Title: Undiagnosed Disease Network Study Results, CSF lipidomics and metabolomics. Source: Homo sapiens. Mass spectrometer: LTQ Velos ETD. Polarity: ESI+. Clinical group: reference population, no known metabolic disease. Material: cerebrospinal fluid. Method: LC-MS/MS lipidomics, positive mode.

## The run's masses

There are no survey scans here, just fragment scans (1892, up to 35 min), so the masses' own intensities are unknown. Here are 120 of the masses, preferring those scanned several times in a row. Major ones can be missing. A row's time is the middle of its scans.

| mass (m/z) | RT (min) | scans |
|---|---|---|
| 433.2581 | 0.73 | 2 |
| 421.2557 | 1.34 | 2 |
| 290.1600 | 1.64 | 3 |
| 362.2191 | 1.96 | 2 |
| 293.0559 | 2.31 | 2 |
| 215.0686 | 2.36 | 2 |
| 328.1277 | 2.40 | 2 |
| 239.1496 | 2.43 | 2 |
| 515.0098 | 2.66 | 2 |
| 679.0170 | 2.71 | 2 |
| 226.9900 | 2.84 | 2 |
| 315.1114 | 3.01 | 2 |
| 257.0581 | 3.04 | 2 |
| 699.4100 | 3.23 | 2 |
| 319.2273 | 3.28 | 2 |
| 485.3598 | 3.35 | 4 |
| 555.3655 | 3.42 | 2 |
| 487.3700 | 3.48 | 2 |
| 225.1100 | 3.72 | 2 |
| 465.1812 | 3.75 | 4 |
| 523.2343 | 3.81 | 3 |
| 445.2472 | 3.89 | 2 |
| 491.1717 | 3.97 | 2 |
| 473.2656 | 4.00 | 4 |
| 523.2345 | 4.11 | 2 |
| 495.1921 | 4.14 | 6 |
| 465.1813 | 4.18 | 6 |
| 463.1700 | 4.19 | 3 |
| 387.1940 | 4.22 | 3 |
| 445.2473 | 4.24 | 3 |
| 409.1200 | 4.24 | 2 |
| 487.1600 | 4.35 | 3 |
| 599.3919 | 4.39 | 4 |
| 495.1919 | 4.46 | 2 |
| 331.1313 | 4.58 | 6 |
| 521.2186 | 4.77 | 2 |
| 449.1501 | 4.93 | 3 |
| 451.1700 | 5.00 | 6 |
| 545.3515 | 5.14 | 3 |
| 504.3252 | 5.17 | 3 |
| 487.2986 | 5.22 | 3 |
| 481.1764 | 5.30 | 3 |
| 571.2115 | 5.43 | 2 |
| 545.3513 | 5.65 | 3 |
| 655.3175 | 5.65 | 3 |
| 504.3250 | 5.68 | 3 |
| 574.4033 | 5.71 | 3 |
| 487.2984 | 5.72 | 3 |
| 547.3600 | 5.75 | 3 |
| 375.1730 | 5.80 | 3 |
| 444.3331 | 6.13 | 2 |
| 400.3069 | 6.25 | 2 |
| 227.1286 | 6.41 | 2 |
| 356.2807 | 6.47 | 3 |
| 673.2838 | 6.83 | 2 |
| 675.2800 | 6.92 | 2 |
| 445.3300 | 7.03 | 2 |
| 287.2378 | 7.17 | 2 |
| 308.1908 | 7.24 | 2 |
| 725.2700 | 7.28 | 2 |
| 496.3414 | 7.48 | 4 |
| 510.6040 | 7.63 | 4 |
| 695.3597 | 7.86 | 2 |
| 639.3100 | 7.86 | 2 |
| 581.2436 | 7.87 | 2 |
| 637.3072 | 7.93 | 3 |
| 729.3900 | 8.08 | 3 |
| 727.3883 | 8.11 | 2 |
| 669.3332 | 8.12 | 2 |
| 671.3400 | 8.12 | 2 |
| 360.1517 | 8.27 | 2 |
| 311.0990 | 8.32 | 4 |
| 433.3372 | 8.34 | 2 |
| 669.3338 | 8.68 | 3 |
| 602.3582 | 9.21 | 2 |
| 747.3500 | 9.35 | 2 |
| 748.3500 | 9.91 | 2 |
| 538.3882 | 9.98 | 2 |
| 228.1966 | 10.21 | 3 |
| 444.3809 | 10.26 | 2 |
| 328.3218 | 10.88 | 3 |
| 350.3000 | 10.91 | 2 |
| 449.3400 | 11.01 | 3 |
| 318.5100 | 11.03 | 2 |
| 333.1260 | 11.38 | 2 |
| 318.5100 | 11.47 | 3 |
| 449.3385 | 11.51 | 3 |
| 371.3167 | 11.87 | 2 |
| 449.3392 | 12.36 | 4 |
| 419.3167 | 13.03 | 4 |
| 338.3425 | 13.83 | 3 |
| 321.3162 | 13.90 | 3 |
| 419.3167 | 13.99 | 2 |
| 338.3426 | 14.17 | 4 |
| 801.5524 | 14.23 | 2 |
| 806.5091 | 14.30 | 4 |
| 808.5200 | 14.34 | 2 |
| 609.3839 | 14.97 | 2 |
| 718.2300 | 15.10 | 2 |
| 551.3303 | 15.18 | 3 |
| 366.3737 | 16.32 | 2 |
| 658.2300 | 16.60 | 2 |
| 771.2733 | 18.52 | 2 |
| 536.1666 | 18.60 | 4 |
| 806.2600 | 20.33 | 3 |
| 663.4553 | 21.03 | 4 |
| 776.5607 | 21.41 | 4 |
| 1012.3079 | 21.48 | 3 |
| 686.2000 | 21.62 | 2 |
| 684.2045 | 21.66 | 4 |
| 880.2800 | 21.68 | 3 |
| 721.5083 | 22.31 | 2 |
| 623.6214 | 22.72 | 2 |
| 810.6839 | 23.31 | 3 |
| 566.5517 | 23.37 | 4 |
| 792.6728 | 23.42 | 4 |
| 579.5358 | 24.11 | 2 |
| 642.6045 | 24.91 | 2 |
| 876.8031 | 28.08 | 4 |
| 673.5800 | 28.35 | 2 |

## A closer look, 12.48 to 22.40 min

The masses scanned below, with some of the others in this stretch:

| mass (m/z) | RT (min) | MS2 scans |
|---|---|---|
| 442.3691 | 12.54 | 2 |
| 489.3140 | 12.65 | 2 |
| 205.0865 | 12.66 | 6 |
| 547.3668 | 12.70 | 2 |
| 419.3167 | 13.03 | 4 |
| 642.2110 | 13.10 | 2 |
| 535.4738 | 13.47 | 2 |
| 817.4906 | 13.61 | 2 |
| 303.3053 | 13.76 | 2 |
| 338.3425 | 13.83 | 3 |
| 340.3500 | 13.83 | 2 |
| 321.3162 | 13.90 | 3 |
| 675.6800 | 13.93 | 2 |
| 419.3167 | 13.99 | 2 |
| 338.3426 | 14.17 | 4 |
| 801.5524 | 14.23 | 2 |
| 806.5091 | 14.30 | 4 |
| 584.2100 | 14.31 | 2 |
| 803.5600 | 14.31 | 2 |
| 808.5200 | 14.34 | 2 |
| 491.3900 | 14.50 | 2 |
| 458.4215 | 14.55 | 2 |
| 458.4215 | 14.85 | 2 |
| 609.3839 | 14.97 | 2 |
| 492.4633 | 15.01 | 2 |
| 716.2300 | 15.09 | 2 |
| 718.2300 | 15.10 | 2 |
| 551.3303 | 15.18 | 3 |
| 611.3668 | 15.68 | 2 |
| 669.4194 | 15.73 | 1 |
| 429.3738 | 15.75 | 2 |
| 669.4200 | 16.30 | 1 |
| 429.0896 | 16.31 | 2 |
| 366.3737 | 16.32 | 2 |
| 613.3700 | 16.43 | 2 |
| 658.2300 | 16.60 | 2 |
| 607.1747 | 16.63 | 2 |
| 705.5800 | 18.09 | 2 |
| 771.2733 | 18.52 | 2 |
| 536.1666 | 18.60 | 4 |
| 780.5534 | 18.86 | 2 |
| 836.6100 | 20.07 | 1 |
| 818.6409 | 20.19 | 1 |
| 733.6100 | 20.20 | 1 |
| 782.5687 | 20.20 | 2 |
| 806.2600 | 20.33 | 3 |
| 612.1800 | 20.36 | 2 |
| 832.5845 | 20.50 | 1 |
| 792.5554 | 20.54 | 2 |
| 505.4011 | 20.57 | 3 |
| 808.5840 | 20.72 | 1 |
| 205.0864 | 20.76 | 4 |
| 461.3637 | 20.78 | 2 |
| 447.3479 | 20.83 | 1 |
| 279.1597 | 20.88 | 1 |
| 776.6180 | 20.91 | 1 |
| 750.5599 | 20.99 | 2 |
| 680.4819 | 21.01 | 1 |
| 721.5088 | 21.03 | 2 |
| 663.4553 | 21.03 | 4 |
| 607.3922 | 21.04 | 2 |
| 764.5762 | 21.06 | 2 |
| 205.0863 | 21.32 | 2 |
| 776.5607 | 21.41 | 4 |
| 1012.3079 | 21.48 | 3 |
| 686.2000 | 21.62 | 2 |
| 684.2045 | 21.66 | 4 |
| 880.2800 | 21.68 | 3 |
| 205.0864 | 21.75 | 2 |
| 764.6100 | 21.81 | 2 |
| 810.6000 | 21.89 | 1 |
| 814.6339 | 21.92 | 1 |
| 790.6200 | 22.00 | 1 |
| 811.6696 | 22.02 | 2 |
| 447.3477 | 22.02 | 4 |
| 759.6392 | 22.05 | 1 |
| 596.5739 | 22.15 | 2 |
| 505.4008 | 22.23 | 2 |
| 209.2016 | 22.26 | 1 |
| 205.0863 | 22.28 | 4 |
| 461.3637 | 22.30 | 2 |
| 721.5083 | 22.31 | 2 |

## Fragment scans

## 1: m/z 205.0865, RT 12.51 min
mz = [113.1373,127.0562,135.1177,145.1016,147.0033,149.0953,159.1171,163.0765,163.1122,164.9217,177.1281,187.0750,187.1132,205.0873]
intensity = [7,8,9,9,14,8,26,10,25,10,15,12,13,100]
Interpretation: Tentative composition C12H13O3+. This scan alone may not settle the call.

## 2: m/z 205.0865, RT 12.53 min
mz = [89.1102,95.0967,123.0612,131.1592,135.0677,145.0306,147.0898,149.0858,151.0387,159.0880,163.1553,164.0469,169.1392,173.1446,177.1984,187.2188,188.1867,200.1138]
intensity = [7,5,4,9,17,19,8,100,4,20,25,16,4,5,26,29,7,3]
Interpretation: Tentative composition C12H13O3+. This scan alone may not settle the call. Some main peaks are unassigned, so the spectrum may be mixed.

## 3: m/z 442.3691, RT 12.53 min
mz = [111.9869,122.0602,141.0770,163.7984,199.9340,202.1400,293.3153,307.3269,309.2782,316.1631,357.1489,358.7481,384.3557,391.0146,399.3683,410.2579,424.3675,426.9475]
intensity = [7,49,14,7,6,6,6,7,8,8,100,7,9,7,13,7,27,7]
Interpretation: Fragments with one fitting formula: 141.0770 C5H9N4O+, 122.0602 C7H8NO+.

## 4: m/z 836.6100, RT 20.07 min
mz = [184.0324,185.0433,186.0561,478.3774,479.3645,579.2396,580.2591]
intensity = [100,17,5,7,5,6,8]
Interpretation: Likely the lipid PC 40:6 (C48H84NO8P, [M+H]+). The selected precursor is its M+2 isotope peak.

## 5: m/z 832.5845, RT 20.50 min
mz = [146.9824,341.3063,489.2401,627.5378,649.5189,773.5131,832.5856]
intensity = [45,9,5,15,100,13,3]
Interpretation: A weak lead: PC 38:4, C46H84NO8P, [M+Na]+.
Fragment ions:
- 146.9824 = C2H5NaO4P+
- 341.3063 = C21H41O3+
- 489.2401 = C25H39NaO6P+
- 627.5378 = C41H71O4+
- 773.5131 = C43H75NaO8P+ loss of C3H9N
- 832.5856 = precursor

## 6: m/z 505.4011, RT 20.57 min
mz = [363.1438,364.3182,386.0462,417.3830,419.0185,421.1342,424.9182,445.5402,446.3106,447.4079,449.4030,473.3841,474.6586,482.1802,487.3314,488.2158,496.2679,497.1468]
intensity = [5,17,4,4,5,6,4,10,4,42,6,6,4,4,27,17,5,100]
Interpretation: Tentative composition C30H53N2O4+. This scan alone may not settle the call.

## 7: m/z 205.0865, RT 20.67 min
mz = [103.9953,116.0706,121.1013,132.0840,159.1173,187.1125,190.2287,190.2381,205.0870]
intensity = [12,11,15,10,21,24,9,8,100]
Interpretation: Tentative composition C12H13O3+. This scan alone may not settle the call.

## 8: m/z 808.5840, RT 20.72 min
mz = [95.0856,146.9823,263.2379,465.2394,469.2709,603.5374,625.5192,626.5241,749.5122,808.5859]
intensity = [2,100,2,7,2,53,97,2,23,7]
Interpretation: Tentative composition C44H84NNaO8P+. Likely class: Glycerophospholipids.
Fragment ions:
- 146.9823 = C2H5NaO4P+
- 465.2394 = C23H39NaO6P+
- 603.5374 = C39H71O4+
- 749.5122 = C41H75NaO8P+ loss of C3H9N
- 808.5859 = precursor

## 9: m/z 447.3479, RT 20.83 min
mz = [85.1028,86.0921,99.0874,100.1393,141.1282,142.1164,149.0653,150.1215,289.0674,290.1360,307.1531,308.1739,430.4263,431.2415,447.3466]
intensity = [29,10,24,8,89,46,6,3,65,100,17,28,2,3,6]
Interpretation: Tentative composition C28H47O4+. Some main peaks are unassigned, so the spectrum may be mixed.

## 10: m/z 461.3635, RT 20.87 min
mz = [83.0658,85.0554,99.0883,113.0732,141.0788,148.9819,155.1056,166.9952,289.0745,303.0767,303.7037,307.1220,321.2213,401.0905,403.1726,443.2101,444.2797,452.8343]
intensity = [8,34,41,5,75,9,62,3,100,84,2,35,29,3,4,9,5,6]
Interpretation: The ion is C29H49O4+. This scan alone may not settle the call. Some main peaks are unassigned, so the spectrum may be mixed.

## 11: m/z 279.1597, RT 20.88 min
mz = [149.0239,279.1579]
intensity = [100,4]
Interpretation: Likely formula C16H22O4 ([M+H]+, ion C16H23O4+). Likely class: Benzene and substituted derivatives.
Fragment ions:
- 149.0239 = C8H5O3+
- 279.1579 = precursor

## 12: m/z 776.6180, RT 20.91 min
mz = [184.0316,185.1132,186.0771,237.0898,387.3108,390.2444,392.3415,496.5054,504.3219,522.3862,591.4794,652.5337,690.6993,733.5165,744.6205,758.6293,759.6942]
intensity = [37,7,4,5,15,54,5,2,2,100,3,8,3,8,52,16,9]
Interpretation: Tentative composition C43H87NO8P+.

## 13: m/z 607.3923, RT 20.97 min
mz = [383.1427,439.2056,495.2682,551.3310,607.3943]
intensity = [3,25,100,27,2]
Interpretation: Likely formula C38H55O4P ([M+H]+, ion C38H56O4P+). Likely class: Organic phosphoric acids and derivatives.
Fragment ions:
- 439.2056 = C26H32O4P+
- 495.2682 = C30H40O4P+
- 551.3310 = C34H48O4P+ loss of C4H8
- 607.3943 = precursor
Ranked candidates for C38H55O4P [M+H]+:
- CC(C)(C)c1ccc(OP(=O)(Oc2ccc(C(C)(C)C)cc2C(C)(C)C)Oc2ccc(C(C)(C)C)cc2C(C)(C)C)cc1 (in silico) 0.16
- (2-tert-butylphenyl) bis(2,4-ditert-butylphenyl) phosphate, CC(C)(C)c1ccc(OP(=O)(Oc2ccccc2C(C)(C)C)Oc2ccc(C(C)(C)C)cc2C(C)(C)C)c(C(C)(C)C)c1 0.04
- something else 0.80

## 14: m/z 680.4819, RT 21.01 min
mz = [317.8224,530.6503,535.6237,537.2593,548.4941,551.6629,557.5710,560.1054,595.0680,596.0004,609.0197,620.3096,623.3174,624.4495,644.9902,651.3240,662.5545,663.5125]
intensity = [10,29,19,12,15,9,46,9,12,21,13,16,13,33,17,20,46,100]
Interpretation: Tentative composition C42H67NO4P+. Another ion of the same compound would help confirm this.

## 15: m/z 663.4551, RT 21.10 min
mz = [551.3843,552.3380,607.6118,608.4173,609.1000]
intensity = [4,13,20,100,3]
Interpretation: [M+H]+ of C42H63O4P, probably Tris(2,4-di-tert-butylphenyl)phosphate, CC(C)(C)c1ccc(OP(=O)(Oc2ccc(C(C)(C)C)cc2C(C)(C)C)Oc2ccc(C(C)(C)C)cc2C(C)(C)C)c(C(C)(C)C)c1. Likely class: Organic phosphoric acids and derivatives. This scan alone may not settle the call.
Fragment ions:
- 552.3380 = C34H49O4P+•
Ranked candidates for C42H63O4P [M+H]+:
- Tris(2,4-di-tert-butylphenyl)phosphate, CC(C)(C)c1ccc(OP(=O)(Oc2ccc(C(C)(C)C)cc2C(C)(C)C)Oc2ccc(C(C)(C)C)cc2C(C)(C)C)c(C(C)(C)C)c1 0.78
- something else 0.22

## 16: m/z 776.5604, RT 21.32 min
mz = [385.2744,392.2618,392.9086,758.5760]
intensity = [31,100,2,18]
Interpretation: Tentative composition C45H79NO7P+. This scan alone may not settle the call.

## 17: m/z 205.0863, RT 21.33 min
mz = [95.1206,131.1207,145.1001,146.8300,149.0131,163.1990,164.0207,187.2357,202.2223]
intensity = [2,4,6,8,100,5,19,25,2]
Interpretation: Tentative composition C12H13O3+. This scan alone may not settle the call. Some main peaks are unassigned, so the spectrum may be mixed.

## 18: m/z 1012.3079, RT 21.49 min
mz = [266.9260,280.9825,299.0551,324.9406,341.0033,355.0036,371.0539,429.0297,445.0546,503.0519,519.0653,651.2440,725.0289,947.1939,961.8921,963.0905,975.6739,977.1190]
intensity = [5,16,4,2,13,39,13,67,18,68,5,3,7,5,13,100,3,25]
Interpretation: Likely siloxane background ion. This scan alone may not settle the call.

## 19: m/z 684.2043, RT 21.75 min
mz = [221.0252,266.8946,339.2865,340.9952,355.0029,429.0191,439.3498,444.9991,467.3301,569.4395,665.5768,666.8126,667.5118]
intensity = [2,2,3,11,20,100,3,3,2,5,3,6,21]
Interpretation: Likely siloxane background ion. This scan alone may not settle the call.

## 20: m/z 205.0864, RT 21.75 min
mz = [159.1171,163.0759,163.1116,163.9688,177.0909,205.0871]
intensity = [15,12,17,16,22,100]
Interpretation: Tentative composition C12H13O3+.

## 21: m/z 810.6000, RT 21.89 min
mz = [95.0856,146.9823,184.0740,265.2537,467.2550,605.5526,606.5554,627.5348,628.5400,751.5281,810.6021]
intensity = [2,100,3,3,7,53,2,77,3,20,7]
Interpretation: The ion is C44H86NNaO8P+. This scan alone may not settle the call.
Fragment ions:
- 146.9823 = C2H5NaO4P+
- 467.2550 = C23H41NaO6P+
- 751.5281 = C41H77NaO8P+ loss of C3H9N
- 810.6021 = precursor

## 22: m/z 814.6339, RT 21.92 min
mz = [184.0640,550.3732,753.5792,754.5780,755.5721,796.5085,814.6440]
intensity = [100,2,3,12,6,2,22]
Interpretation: Tentative composition C46H89NO8P+. This scan alone may not settle the call.

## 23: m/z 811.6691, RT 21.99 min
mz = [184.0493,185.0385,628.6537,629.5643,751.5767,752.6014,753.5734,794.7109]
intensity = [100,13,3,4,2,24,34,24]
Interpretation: Likely the lipid SM 42:3;O2 (C47H91N2O6P, [M+H]+). This scan alone may not settle the call.

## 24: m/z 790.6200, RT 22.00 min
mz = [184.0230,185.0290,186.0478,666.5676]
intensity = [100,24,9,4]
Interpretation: Tentative composition C47H84NO8+. This scan alone may not settle the call.

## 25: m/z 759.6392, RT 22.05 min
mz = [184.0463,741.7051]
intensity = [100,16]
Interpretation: Tentative composition C43H88N2O6P+. This scan alone may not settle the call.

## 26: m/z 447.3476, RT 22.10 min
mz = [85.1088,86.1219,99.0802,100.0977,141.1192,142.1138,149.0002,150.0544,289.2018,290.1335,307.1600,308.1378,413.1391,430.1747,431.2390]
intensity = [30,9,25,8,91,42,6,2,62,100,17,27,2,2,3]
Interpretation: Tentative composition C28H47O4+. Some main peaks are unassigned, so the spectrum may be mixed.

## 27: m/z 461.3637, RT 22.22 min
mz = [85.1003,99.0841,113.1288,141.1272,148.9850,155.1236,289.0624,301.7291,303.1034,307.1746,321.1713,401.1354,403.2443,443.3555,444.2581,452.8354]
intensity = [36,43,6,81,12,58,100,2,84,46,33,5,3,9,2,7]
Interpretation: Tentative composition C29H49O4+. This scan alone may not settle the call. Some main peaks are unassigned, so the spectrum may be mixed.

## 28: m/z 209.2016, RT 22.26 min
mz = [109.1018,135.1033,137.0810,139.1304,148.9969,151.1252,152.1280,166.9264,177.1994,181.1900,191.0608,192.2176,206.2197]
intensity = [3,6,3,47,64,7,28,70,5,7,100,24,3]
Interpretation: The ion is C13H25N2+. This scan alone may not settle the call. Some main peaks are unassigned, so the spectrum may be mixed.

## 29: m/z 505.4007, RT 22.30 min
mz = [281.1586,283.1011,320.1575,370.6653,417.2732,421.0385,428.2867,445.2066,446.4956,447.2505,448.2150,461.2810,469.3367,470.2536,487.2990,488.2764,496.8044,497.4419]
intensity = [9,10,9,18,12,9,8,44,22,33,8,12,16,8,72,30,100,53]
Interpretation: Tentative composition C30H53N2O4+. This scan alone may not settle the call. Some main peaks are unassigned, so the spectrum may be mixed.

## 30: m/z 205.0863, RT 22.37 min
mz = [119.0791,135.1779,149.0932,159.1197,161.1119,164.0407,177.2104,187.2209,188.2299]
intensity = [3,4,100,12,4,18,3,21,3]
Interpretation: Tentative composition C12H13O3+. This scan alone may not settle the call. Some main peaks are unassigned, so the spectrum may be mixed.

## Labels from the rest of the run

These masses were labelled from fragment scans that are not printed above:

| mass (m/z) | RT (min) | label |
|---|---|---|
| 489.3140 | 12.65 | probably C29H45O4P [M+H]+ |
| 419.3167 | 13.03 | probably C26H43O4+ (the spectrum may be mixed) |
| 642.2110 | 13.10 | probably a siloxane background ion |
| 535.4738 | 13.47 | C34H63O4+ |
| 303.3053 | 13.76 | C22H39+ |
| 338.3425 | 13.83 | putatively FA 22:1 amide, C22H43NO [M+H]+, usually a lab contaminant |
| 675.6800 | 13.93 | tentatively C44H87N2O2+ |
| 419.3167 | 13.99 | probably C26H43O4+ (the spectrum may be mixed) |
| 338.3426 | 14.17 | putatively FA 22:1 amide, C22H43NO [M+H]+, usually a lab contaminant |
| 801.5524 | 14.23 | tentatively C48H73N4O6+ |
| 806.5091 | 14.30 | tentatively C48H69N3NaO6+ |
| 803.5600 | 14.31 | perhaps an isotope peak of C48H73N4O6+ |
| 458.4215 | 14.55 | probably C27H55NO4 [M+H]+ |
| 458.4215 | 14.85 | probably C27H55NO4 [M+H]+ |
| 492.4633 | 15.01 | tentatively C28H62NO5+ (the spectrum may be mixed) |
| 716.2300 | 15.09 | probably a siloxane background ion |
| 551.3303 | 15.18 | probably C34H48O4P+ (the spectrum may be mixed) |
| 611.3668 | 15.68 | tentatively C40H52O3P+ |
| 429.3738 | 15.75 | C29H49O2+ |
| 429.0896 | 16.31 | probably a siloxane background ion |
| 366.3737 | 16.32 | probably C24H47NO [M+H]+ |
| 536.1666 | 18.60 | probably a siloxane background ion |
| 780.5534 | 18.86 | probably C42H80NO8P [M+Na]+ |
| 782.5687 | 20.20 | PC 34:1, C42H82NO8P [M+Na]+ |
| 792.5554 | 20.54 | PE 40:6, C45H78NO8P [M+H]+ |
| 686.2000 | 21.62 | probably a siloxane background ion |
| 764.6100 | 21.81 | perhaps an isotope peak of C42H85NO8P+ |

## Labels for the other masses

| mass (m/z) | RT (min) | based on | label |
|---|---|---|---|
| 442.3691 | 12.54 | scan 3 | no label |
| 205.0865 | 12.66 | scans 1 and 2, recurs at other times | tentatively C12H13O3+ (perhaps background, or a peak's tail) |
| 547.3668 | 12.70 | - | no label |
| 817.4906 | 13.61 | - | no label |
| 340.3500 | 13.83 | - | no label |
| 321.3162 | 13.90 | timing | probably [M+H-NH3]+ of the molecule that gives 338.3425 (putatively FA 22:1 amide), usually a lab contaminant |
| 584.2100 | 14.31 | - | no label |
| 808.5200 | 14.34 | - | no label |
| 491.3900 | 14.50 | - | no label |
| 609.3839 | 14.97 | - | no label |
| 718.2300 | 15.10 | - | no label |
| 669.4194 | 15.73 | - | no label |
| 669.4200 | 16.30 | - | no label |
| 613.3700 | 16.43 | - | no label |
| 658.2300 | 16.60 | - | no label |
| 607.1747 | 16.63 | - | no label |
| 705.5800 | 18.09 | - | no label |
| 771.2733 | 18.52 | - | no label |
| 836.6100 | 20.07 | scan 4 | perhaps an isotope peak of C48H85NO8P+ |
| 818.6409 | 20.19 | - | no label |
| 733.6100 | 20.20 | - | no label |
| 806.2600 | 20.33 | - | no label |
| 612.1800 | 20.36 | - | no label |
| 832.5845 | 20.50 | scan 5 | tentatively PC 38:4, C46H84NO8P [M+Na]+ |
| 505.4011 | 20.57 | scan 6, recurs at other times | tentatively C30H53N2O4+ (perhaps background, or a peak's tail) |
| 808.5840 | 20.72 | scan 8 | tentatively C44H84NNaO8P+ |
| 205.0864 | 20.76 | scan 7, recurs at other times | tentatively C12H13O3+ (perhaps background, or a peak's tail) |
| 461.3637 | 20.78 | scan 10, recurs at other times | probably C29H49O4+ (the spectrum may be mixed) (perhaps background, or a peak's tail) |
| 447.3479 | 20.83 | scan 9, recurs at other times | tentatively C28H47O4+ (the spectrum may be mixed) (perhaps background, or a peak's tail) |
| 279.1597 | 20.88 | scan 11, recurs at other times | probably C16H22O4 [M+H]+ (perhaps background, or a peak's tail) |
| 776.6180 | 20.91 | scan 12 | tentatively C43H87NO8P+ |
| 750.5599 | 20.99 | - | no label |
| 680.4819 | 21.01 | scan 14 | tentatively C42H67NO4P+ |
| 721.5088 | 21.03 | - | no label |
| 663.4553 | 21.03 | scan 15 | likely Tris(2,4-di-tert-butylphenyl)phosphate, C42H63O4P [M+H]+, usually a lab contaminant |
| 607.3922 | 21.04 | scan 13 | probably C38H55O4P [M+H]+ |
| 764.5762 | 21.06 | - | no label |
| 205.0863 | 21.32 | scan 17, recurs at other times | tentatively C12H13O3+ (the spectrum may be mixed) (perhaps background, or a peak's tail) |
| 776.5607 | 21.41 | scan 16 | tentatively C45H79NO7P+ |
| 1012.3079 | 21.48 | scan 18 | probably a siloxane background ion |
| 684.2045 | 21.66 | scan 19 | probably a siloxane background ion |
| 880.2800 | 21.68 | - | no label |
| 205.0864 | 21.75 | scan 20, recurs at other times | tentatively C12H13O3+ (perhaps background, or a peak's tail) |
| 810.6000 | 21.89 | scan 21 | probably C44H86NNaO8P+ |
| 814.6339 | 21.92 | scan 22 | tentatively C46H89NO8P+ |
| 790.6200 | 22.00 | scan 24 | tentatively C47H84NO8+ |
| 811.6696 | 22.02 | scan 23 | likely SM 42:3;O2, C47H91N2O6P [M+H]+ |
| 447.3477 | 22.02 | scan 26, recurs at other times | tentatively C28H47O4+ (the spectrum may be mixed) (perhaps background, or a peak's tail) |
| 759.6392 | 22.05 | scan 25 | tentatively C43H88N2O6P+ |
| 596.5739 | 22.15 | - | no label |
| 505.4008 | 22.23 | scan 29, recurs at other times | tentatively C30H53N2O4+ (the spectrum may be mixed) (perhaps background, or a peak's tail) |
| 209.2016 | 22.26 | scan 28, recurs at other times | probably C13H25N2+ (the spectrum may be mixed) (perhaps background, or a peak's tail) |
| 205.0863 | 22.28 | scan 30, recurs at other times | tentatively C12H13O3+ (the spectrum may be mixed) (perhaps background, or a peak's tail) |
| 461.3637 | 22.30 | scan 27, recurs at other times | tentatively C29H49O4+ (the spectrum may be mixed) (perhaps background, or a peak's tail) |
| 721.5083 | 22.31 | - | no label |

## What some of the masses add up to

- At 13.83 min, 2 masses probably come from one molecule, putatively FA 22:1 amide (C22H43NO), usually a lab contaminant: 338.3425 [M+H]+ and 321.3162 [M+H-NH3]+.